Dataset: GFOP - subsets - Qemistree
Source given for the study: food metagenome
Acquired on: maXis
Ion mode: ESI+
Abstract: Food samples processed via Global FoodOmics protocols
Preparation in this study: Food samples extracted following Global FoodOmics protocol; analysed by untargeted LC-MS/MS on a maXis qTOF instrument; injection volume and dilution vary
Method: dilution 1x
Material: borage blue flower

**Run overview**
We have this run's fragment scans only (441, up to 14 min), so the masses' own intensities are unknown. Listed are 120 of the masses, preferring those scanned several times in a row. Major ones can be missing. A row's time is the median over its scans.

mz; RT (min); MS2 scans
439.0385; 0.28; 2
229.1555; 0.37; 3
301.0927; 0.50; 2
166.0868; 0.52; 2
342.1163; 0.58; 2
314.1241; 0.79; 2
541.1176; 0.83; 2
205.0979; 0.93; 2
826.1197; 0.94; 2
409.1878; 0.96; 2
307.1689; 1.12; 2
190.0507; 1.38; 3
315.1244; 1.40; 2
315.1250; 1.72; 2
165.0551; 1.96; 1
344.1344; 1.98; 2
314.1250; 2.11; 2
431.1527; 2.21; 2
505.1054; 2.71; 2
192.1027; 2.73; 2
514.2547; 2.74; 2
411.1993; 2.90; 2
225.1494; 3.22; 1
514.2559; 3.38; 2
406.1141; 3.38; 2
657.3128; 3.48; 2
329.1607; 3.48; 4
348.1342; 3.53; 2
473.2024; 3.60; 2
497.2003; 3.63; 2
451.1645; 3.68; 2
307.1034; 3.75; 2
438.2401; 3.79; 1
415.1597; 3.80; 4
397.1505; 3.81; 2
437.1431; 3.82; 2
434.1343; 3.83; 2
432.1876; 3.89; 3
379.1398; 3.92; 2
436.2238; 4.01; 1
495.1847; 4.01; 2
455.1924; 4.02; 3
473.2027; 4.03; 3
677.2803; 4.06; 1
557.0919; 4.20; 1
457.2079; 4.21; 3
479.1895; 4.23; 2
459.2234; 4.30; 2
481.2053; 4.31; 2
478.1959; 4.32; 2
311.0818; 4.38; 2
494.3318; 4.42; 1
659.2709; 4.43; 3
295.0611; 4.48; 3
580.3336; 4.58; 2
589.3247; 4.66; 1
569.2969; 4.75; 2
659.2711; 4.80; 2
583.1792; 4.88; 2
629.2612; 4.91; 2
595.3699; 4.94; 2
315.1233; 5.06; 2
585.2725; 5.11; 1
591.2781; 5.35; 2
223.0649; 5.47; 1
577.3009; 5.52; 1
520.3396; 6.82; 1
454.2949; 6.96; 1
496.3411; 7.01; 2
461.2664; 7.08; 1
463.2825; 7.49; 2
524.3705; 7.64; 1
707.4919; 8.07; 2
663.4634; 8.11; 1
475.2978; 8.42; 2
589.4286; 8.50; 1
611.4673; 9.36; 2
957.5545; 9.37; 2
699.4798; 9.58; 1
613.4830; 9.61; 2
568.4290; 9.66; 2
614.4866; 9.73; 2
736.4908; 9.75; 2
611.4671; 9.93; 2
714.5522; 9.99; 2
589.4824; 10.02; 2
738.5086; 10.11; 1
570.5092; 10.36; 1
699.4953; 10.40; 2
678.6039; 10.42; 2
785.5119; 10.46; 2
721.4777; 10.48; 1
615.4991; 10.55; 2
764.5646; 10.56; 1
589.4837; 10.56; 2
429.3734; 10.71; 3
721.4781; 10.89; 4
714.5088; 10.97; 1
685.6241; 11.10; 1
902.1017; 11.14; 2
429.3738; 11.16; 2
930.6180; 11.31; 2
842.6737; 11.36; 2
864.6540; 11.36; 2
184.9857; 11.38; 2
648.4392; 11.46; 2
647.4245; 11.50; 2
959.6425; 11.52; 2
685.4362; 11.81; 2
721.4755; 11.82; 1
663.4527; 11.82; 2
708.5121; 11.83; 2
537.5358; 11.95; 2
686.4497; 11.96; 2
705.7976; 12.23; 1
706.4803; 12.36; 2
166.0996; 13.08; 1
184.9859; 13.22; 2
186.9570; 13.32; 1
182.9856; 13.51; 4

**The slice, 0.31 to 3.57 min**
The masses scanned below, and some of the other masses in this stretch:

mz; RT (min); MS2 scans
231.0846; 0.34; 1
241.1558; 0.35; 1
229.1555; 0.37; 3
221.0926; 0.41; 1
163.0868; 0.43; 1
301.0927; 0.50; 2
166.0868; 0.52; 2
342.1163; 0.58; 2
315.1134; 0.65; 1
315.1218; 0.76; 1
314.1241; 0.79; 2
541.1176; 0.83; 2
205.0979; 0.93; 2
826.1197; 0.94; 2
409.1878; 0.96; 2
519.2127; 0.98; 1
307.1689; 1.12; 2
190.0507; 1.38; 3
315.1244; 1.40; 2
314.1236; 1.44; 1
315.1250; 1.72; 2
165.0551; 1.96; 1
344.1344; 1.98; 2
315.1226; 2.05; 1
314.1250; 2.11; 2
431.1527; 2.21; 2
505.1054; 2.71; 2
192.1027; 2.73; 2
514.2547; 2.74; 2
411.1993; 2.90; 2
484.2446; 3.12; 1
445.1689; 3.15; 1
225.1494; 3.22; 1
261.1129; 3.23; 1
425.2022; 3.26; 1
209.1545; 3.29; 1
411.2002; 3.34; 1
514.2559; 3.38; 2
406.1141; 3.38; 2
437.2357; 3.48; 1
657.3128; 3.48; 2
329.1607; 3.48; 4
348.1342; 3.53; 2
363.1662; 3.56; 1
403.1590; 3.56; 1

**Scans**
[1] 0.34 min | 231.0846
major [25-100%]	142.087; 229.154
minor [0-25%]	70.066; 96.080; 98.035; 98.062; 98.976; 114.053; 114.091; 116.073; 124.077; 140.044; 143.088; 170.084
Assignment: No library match. No formula scored well. Low-mass fragments fit 98.035 C3H4N3O+, 70.066 C4H8N+.

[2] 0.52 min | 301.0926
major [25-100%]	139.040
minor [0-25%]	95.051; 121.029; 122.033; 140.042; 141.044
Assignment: Likely formula C13H16O8 ([M+H]+, ion C13H17O8+). Estimated probability 0.97.
Structure candidates for C13H16O8 [M+H]+, most likely first:
- 10% Benzoic acid + 1O, O-Hex, O=C(O)c1ccc(OC2OC(CO)C(O)C(O)C2O)cc1
- 9% 1-(4-Hydroxybenzoyl)glucose, O=C(OC1OC(CO)C(O)C(O)C1O)c1ccc(O)cc1
- 81% none of these
Peaks:
- 121.029 = C7H5O2+ loss of C6H12O6
- 139.040 = C7H7O3+ loss of C6H10O5

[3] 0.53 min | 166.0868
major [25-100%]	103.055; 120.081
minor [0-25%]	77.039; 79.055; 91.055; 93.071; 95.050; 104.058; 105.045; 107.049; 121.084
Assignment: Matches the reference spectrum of Phenylalanine. Formula C9H11NO2, ion [M+H]+, structure NC(Cc1ccccc1)C(=O)O.
Peaks:
- 79.055 = C6H7+ from *c1ccccc1
- 91.055 = C7H7+ benzyl/tropylium
- 93.071 = C7H9+ from *Cc1ccccc1
- 95.050 = C6H7O+ loss of C3H5NO
- 103.055 = C8H7+ loss of CH5NO2
- 120.081 = C8H10N+ phenylalanine immonium

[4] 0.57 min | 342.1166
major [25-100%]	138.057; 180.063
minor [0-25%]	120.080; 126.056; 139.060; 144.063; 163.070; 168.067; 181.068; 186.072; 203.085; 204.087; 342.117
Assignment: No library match. No formula scored well. Precursor loses C6H10O5 to 180.063. Low-mass fragments fit 168.067 C8H10NO3+.

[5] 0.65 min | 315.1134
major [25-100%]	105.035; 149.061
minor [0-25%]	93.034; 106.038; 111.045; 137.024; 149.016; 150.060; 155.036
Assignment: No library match. No formula scored well. Low-mass fragments fit 111.045 C6H7O2+, 93.034 C6H5O+.

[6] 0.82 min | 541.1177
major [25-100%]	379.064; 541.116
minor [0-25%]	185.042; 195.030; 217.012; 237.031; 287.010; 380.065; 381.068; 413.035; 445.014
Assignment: Likely formula C21H26O15 ([M+Na]+, ion C21H26NaO15+). Estimated probability 0.96.
Peaks:
- 185.042 = C6H10NaO5+
- 217.012 = C9H6NaO5+
- 379.064 = C15H16NaO10+ loss of C6H10O5
- 541.116 = precursor

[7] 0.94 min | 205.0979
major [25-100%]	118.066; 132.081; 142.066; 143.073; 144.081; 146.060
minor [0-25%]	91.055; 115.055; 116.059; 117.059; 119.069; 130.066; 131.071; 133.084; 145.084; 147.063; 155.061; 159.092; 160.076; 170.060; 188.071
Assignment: Neutral formula C11H12N2O2 ([M+H]+); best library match Tryptophan, SMILES NC(Cc1c[nH]c2ccccc12)C(=O)O. No standard was run, so an isomer is possible.
Peaks:
- 91.055 = C7H7+ loss of C4H6N2O2
- 115.055 = C9H7+ loss of C2H6N2O2
- 117.059 = C8H7N+•
- 118.066 = C8H8N+ from *c1c[nH]c2ccccc12
- 130.066 = C9H8N+ indolylmethyl (quinolinium)
- 132.081 = C9H10N+ from *Cc1c[nH]c2ccccc12
- 142.066 = C10H8N+ loss of CH5NO2
- 143.073 = C10H9N+•
- 144.081 = C10H10N+ loss of CH3NO2
- 146.060 = C9H8NO+ loss of C2H5NO
- 159.092 = C10H11N2+ tryptophan immonium
- 170.060 = C11H8NO+ loss of H2O + NH3
- 188.071 = C11H10NO2+ loss of NH3

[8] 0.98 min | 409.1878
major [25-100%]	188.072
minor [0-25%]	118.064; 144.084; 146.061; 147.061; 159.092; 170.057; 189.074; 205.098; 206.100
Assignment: Appears at about the same time as scan 7, and the two masses fit one molecule, C11H12N2O2, as [M+H]+ there and [2M+H]+ here. So this ion is probably C22H25N4O4+.
Peaks:
- 146.061 = C9H8NO+
- 159.092 = C10H11N2+
- 188.072 = C11H10NO2+
- 205.098 = C11H13N2O2+

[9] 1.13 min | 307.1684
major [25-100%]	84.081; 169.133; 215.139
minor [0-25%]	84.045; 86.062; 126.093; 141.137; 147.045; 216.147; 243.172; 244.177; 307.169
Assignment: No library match. No formula scored well. Low-mass fragments fit 84.081 C5H10N+, 84.045 C4H6NO+. Often a marker: 84.081 (lysine or pipecolate immonium); isomers are possible.

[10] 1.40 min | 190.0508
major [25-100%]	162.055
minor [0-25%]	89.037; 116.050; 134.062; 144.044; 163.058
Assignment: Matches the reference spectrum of Kynurenic acid. Formula C10H7NO3, ion [M+H]+, structure O=C(O)c1cc(=O)c2ccccc2[nH]1. The spectrum does not separate it from 1-oxo-1,2-dihydroisoquinoline-3-carboxylic acid (O=C(O)c1cc2ccccc2c(=O)[nH]1).
Peaks:
- 116.050 = C8H6N+ loss of C2H2O3
- 144.044 = C9H6NO+ loss of CH2O2
- 162.055 = C9H8NO2+ loss of CO

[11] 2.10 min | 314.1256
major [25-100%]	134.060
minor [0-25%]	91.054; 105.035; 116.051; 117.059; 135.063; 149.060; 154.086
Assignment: Likely formula C14H19NO7 ([M+H]+, ion C14H20NO7+). Estimated probability 0.97.
Structure candidates for C14H19NO7 [M+H]+, most likely first:
- 6% CNc1ccccc1C(=O)OC1OC(CO)C(O)C(O)C1O
- 5% Menisdaurin, N#CC=C1C=CC(O)CC1OC1OC(CO)C(O)C(O)C1O
- 3% O=C(CNOC1OC(CO)C(O)C(O)C1O)c1ccccc1
- 86% none of these
Peaks:
- 91.054 = C7H7+
- 105.035 = C7H5O+
- 134.060 = C8H8NO+ loss of C6H12O6
- 149.060 = C9H9O2+ loss of C5H11NO5

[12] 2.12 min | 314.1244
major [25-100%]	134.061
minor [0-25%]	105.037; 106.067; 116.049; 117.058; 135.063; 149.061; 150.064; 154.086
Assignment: Likely formula C14H19NO7 ([M+H]+, ion C14H20NO7+). Estimated probability 0.97.
Structure candidates for C14H19NO7 [M+H]+, most likely first:
- 6% CNc1ccccc1C(=O)OC1OC(CO)C(O)C(O)C1O
- 5% Menisdaurin, N#CC=C1C=CC(O)CC1OC1OC(CO)C(O)C(O)C1O
- 3% O=C(CNOC1OC(CO)C(O)C(O)C1O)c1ccccc1
- 86% none of these
Peaks:
- 117.058 = C8H7N+•
- 134.061 = C8H8NO+ loss of C6H12O6
- 149.061 = C9H9O2+ loss of C5H11NO5

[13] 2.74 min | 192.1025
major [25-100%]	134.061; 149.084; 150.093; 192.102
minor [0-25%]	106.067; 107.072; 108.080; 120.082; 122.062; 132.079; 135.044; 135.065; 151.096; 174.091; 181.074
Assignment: Ion formula C11H14NO2+; adduct and structure open. Estimated probability 1.00. Class: Pyridines and derivatives.
Peaks:
- 134.061 = C8H8NO+ loss of C3H6O
- 135.044 = C8H7O2+ loss of C3H7N
- 149.084 = C9H11NO+•
- 150.093 = C9H12NO+ loss of C2H2O
- 174.091 = C11H12NO+ loss of H2O
- 192.102 = precursor

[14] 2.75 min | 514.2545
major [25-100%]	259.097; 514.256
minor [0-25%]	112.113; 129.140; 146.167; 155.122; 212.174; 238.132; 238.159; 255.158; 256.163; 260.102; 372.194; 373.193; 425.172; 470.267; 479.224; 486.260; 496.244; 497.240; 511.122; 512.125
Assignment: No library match. Candidate ion formulas, none certain: C25H37N3NaO7+, score 0.26. Precursor loses H2O to 496.244. Low-mass fragments fit 112.113 C7H14N+.

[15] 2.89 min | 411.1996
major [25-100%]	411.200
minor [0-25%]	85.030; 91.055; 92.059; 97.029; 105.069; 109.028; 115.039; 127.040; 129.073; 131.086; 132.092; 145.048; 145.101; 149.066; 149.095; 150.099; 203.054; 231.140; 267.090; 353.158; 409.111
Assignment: Likely formula C19H32O8 ([M+Na]+, ion C19H32NaO8+). Estimated probability 0.87.
Structure candidates for C19H32O8 [M+Na]+, most likely first:
- 7% Phlomuroside, CC(C=CC12OC1(C)CC(O)CC2(C)C)OC1OC(CO)C(O)C(O)C1O
- 4% 5a,6a-Epoxy-7E-megastigmene-3a,9e-diol 3-glucoside, CC(O)C=CC12OC1(C)CC(OC1OC(CO)C(O)C(O)C1O)CC2(C)C
- 89% none of these
Peaks:
- 85.030 = C4H5O2+
- 91.055 = C7H7+
- 97.029 = C5H5O2+
- 109.028 = C6H5O2+
- 115.039 = C5H7O3+
- 127.040 = C6H7O3+
- 131.086 = C10H11+
- 145.048 = C4H10NaO4+
- 203.054 = C6H12NaO6+
- 353.158 = C16H26NaO7+ loss of C3H6O
- 411.200 = precursor

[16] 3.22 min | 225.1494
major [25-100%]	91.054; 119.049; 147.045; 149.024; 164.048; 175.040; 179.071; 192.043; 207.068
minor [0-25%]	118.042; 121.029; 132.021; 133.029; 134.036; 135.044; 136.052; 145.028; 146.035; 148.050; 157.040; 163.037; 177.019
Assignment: Best ion formula, uncertain: C13H21O3+. Another ion of the same compound would help confirm this. Some main peaks are unassigned, so the spectrum may be mixed.

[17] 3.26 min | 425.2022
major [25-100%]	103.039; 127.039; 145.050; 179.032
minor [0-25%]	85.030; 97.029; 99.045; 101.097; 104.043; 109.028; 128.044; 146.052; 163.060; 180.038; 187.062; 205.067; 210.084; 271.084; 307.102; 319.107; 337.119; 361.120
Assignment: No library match. No formula scored well. Low-mass fragments fit 103.039 C4H7O3+, 97.029 C5H5O2+.

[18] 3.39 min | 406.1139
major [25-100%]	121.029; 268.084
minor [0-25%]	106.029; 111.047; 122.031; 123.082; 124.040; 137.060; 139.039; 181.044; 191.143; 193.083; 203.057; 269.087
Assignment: Likely formula C19H19NO9 ([M+H]+, ion C19H20NO9+). Estimated probability 0.97.
Structure candidates for C19H19NO9 [M+H]+, most likely first:
- 16% O=C(OCC1OC(OC(=O)c2ccc(O)cc2)C(O)C(O)C1O)c1cccnc1 (in silico)
- 3% O=C(OCC1OC(OC(=O)c2cccnc2)C(O)C(O)C1O)c1ccc(O)cc1 (in silico)
- 81% none of these
Peaks:
- 106.029 = C6H4NO+
- 121.029 = C7H5O2+
- 124.040 = C6H6NO2+
- 139.039 = C7H7O3+
- 268.084 = C12H14NO6+ loss of C7H6O3

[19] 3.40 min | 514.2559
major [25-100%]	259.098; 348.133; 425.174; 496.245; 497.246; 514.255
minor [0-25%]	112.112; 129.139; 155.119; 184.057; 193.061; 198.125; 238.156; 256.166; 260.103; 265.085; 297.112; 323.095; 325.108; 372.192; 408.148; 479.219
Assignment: Best ion formula, uncertain: C27H36N3O7+. Estimated probability 0.65.
Peaks:
- 112.112 = C7H14N+
- 129.139 = C7H17N2+
- 155.119 = C8H15N2O+
- 184.057 = C3H10N3O6+
- 193.061 = C9H9N2O3+
- 198.125 = C9H16N3O2+
- 238.156 = C12H20N3O2+
- 256.166 = C12H22N3O3+
- 259.098 = C15H15O4+
- 297.112 = C18H17O4+
- 325.108 = C19H17O5+ loss of C8H19N3O2
- 348.133 = C17H20N2O6+•
- 372.192 = C20H26N3O4+ loss of C7H10O3
- 425.174 = C23H25N2O6+ loss of C4H11NO
- 479.219 = C27H31N2O6+ loss of H2O + NH3
- 496.245 = C27H34N3O6+ loss of H2O
- 514.255 = precursor

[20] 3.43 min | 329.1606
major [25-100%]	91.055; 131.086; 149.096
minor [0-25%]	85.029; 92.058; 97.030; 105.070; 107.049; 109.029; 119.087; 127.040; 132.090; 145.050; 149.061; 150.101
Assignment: Likely formula C16H24O7 ([M+H]+, ion C16H25O7+). Estimated probability 0.99.
Peaks:
- 85.029 = C4H5O2+
- 91.055 = C7H7+
- 97.030 = C5H5O2+
- 105.070 = C8H9+
- 109.029 = C6H5O2+
- 127.040 = C6H7O3+
- 131.086 = C10H11+ loss of C6H14O7
- 145.050 = C6H9O4+ loss of C10H16O3
- 149.096 = C10H13O+ loss of C6H12O6

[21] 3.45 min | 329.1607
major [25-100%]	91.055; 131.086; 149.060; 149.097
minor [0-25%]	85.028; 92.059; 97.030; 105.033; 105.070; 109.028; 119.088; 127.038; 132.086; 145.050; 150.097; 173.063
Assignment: Likely formula C16H24O7 ([M+H]+, ion C16H25O7+). Estimated probability 0.99.
Peaks:
- 91.055 = C7H7+
- 105.070 = C8H9+
- 109.028 = C6H5O2+
- 131.086 = C10H11+ loss of C6H14O7
- 145.050 = C6H9O4+ loss of C10H16O3
- 149.060 = C9H9O2+ loss of C7H16O5
- 149.097 = C10H13O+ loss of C6H12O6

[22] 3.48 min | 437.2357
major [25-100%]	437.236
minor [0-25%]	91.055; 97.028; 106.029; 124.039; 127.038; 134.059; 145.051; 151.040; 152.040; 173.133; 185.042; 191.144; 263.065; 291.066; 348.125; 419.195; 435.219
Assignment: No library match. No formula scored well. Low-mass fragments fit 173.133 C13H17+, 91.055 C7H7+.

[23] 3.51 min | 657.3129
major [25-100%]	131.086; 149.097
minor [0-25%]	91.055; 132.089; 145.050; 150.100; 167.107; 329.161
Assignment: Appears at about the same time as scan 20, and the two masses fit one molecule, C16H24O7, as [M+H]+ there and [2M+H]+ here. Without that clue: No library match. No formula scored well. Low-mass fragments fit 149.097 C10H13O+, 131.086 C10H11+, 91.055 C7H7+.

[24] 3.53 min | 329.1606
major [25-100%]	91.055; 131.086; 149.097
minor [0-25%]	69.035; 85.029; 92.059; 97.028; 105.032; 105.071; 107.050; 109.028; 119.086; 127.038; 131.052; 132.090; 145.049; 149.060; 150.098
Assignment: Likely formula C16H24O7 ([M+H]+, ion C16H25O7+). Estimated probability 0.99.
Peaks:
- 85.029 = C4H5O2+
- 91.055 = C7H7+
- 105.071 = C8H9+
- 107.050 = C7H7O+
- 109.028 = C6H5O2+
- 131.086 = C10H11+ loss of C6H14O7
- 145.049 = C6H9O4+ loss of C10H16O3
- 149.060 = C9H9O2+ loss of C7H16O5
- 149.097 = C10H13O+ loss of C6H12O6

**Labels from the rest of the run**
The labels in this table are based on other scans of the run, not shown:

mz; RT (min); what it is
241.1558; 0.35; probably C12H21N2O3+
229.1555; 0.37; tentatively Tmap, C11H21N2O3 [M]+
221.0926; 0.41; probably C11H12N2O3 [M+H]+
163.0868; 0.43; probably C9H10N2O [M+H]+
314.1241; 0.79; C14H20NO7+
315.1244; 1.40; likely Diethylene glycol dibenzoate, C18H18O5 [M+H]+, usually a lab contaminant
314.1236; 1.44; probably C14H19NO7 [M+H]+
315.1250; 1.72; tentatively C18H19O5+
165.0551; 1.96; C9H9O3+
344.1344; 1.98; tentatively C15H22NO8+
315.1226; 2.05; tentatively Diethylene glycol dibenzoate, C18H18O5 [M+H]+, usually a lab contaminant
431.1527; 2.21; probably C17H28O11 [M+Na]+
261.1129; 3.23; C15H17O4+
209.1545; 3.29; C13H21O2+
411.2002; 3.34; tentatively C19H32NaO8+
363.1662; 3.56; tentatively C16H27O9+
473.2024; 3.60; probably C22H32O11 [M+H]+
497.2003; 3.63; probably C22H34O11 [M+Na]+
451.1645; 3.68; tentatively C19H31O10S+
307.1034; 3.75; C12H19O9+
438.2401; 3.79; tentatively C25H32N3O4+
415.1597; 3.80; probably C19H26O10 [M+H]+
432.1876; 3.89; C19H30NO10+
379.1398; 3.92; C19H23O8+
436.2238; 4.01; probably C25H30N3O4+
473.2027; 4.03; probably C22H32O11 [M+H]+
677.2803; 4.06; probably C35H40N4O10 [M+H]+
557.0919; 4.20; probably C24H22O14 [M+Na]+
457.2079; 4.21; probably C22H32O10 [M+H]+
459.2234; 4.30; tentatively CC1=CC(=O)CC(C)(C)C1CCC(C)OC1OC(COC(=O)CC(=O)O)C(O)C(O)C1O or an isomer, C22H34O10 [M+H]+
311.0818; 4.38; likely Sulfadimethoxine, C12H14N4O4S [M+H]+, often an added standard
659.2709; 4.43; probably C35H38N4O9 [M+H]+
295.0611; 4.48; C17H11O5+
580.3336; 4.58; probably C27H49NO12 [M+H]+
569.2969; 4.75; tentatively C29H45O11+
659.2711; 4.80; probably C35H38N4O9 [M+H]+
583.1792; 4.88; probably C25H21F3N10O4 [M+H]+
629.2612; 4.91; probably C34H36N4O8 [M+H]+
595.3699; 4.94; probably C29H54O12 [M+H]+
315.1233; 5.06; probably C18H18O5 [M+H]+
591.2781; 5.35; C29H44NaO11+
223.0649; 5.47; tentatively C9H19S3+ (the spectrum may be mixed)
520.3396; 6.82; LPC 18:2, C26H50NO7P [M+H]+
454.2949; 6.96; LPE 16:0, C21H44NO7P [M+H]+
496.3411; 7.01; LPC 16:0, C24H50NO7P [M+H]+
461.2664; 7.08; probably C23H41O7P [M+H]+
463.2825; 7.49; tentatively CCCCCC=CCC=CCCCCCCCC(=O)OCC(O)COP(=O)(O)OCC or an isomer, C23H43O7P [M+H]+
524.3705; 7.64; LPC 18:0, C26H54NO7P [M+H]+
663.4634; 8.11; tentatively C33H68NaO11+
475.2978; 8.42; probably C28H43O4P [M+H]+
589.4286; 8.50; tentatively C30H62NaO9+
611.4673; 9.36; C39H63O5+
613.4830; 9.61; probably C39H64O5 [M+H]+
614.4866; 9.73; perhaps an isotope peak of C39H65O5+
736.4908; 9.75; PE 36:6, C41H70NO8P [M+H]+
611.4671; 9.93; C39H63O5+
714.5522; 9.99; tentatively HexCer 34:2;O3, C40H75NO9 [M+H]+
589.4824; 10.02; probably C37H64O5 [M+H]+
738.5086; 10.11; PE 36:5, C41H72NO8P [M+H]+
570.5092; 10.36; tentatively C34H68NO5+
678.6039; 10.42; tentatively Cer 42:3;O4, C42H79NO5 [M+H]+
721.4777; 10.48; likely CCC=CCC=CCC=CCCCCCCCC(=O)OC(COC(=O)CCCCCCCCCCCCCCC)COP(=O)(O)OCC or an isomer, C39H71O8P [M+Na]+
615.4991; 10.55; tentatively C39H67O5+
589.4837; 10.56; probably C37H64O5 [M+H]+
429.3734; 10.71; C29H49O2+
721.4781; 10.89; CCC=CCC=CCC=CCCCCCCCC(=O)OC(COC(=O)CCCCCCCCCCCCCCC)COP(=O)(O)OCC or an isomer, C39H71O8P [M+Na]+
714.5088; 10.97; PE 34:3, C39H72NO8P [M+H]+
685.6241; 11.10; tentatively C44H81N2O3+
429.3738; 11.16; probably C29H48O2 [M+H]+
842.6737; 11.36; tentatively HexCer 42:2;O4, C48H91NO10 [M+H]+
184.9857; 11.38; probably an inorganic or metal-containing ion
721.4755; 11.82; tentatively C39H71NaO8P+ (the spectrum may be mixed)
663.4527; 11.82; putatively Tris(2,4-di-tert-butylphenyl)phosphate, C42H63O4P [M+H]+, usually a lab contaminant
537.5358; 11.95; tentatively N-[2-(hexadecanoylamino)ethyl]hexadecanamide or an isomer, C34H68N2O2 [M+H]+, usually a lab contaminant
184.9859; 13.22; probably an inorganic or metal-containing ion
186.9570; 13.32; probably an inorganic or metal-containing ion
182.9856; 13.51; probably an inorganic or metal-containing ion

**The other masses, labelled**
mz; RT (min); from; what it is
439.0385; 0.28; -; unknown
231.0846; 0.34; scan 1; unknown
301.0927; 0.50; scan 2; probably C13H16O8 [M+H]+
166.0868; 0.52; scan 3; putatively Phenylalanine, C9H11NO2 [M+H]+
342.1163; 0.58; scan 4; unknown
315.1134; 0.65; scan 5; unknown
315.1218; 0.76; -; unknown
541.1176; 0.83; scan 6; probably C21H26O15 [M+Na]+
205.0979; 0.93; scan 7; putatively Tryptophan, C11H12N2O2 [M+H]+
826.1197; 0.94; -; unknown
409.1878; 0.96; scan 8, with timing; probably [2M+H]+ of the molecule that gives 205.0979 (putatively Tryptophan)
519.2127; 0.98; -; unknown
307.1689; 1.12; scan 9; unknown
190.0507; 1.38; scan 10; putatively Kynurenic acid or an isomer, C10H7NO3 [M+H]+
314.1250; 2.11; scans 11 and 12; probably C14H19NO7 [M+H]+
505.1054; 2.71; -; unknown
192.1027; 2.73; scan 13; C11H14NO2+
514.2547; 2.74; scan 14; unknown
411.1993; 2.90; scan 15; probably C19H32O8 [M+Na]+
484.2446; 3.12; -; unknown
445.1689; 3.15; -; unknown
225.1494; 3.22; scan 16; tentatively C13H21O3+ (the spectrum may be mixed)
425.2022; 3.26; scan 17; unknown
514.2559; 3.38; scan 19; tentatively C27H36N3O7+
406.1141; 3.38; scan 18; probably C19H19NO9 [M+H]+
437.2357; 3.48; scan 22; unknown
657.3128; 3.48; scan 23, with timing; probably [2M+H]+ of the molecule that gives 329.1607 (C16H24O7)
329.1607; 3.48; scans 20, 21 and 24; probably C16H24O7 [M+H]+
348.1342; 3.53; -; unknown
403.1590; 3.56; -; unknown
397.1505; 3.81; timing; probably [M+H-H2O]+ of the molecule that gives 415.1597 (C19H26O10)
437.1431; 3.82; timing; probably [M+Na]+ of the molecule that gives 415.1597 (C19H26O10)
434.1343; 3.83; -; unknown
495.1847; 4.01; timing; probably [M+Na]+ of the molecule that gives 473.2027 (C22H32O11)
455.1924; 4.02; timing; probably [M+H-H2O]+ of the molecule that gives 473.2027 (C22H32O11)
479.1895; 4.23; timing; probably [M+Na]+ of the molecule that gives 457.2079 (C22H32O10)
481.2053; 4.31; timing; probably [M+Na]+ of the molecule that gives 459.2234 (C22H34O10)
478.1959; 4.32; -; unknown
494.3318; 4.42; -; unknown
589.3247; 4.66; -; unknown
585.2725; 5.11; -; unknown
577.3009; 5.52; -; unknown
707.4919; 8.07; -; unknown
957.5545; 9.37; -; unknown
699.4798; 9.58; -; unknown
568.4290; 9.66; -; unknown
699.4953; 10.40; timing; probably [M+H]+ of the molecule that gives 721.4777 (C39H71O8P)
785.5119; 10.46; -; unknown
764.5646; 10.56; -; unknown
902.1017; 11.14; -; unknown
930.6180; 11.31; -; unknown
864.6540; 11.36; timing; probably [M+Na]+ of the molecule that gives 842.6737 (tentatively HexCer 42:2;O4)
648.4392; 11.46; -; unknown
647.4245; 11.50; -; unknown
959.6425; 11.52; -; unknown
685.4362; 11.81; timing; probably [M+Na]+ of the molecule that gives 663.4527 (putatively Tris(2,4-di-tert-butylphenyl)phosphate), usually a lab contaminant
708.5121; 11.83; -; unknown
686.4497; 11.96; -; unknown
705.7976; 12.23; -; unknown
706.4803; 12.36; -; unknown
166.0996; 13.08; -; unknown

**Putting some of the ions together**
- At 0.93 min, 2 masses probably come from one molecule, putatively Tryptophan (C11H12N2O2): 205.0979 [M+H]+ and 409.1878 [2M+H]+.
- At 3.48 min, 2 masses probably come from one molecule, C16H24O7: 329.1607 [M+H]+ and 657.3128 [2M+H]+.
- At 3.80 min, 3 masses probably come from one molecule, C19H26O10: 415.1597 [M+H]+, 437.1431 [M+Na]+ and 397.1505 [M+H-H2O]+.
- At 4.03 min, 3 masses probably come from one molecule, C22H32O11: 473.2027 [M+H]+, 495.1847 [M+Na]+ and 455.1924 [M+H-H2O]+.
- At 4.21 min, 2 masses probably come from one molecule, C22H32O10: 457.2079 [M+H]+ and 479.1895 [M+Na]+.
- At 4.30 min, 2 masses probably come from one molecule, tentatively CC1=CC(=O)CC(C)(C)C1CCC(C)OC1OC(COC(=O)CC(=O)O)C(O)C(O)C1O or an isomer (C22H34O10): 459.2234 [M+H]+ and 481.2053 [M+Na]+.
- At 10.48 min, 2 masses probably come from one molecule, likely CCC=CCC=CCC=CCCCCCCCC(=O)OC(COC(=O)CCCCCCCCCCCCCCC)COP(=O)(O)OCC or an isomer (C39H71O8P): 721.4777 [M+Na]+ and 699.4953 [M+H]+.
- At 11.36 min, 2 masses probably come from one molecule, tentatively HexCer 42:2;O4 (C48H91NO10): 842.6737 [M+H]+ and 864.6540 [M+Na]+.
- At 11.82 min, 2 masses probably come from one molecule, putatively Tris(2,4-di-tert-butylphenyl)phosphate (C42H63O4P), usually a lab contaminant: 663.4527 [M+H]+ and 685.4362 [M+Na]+.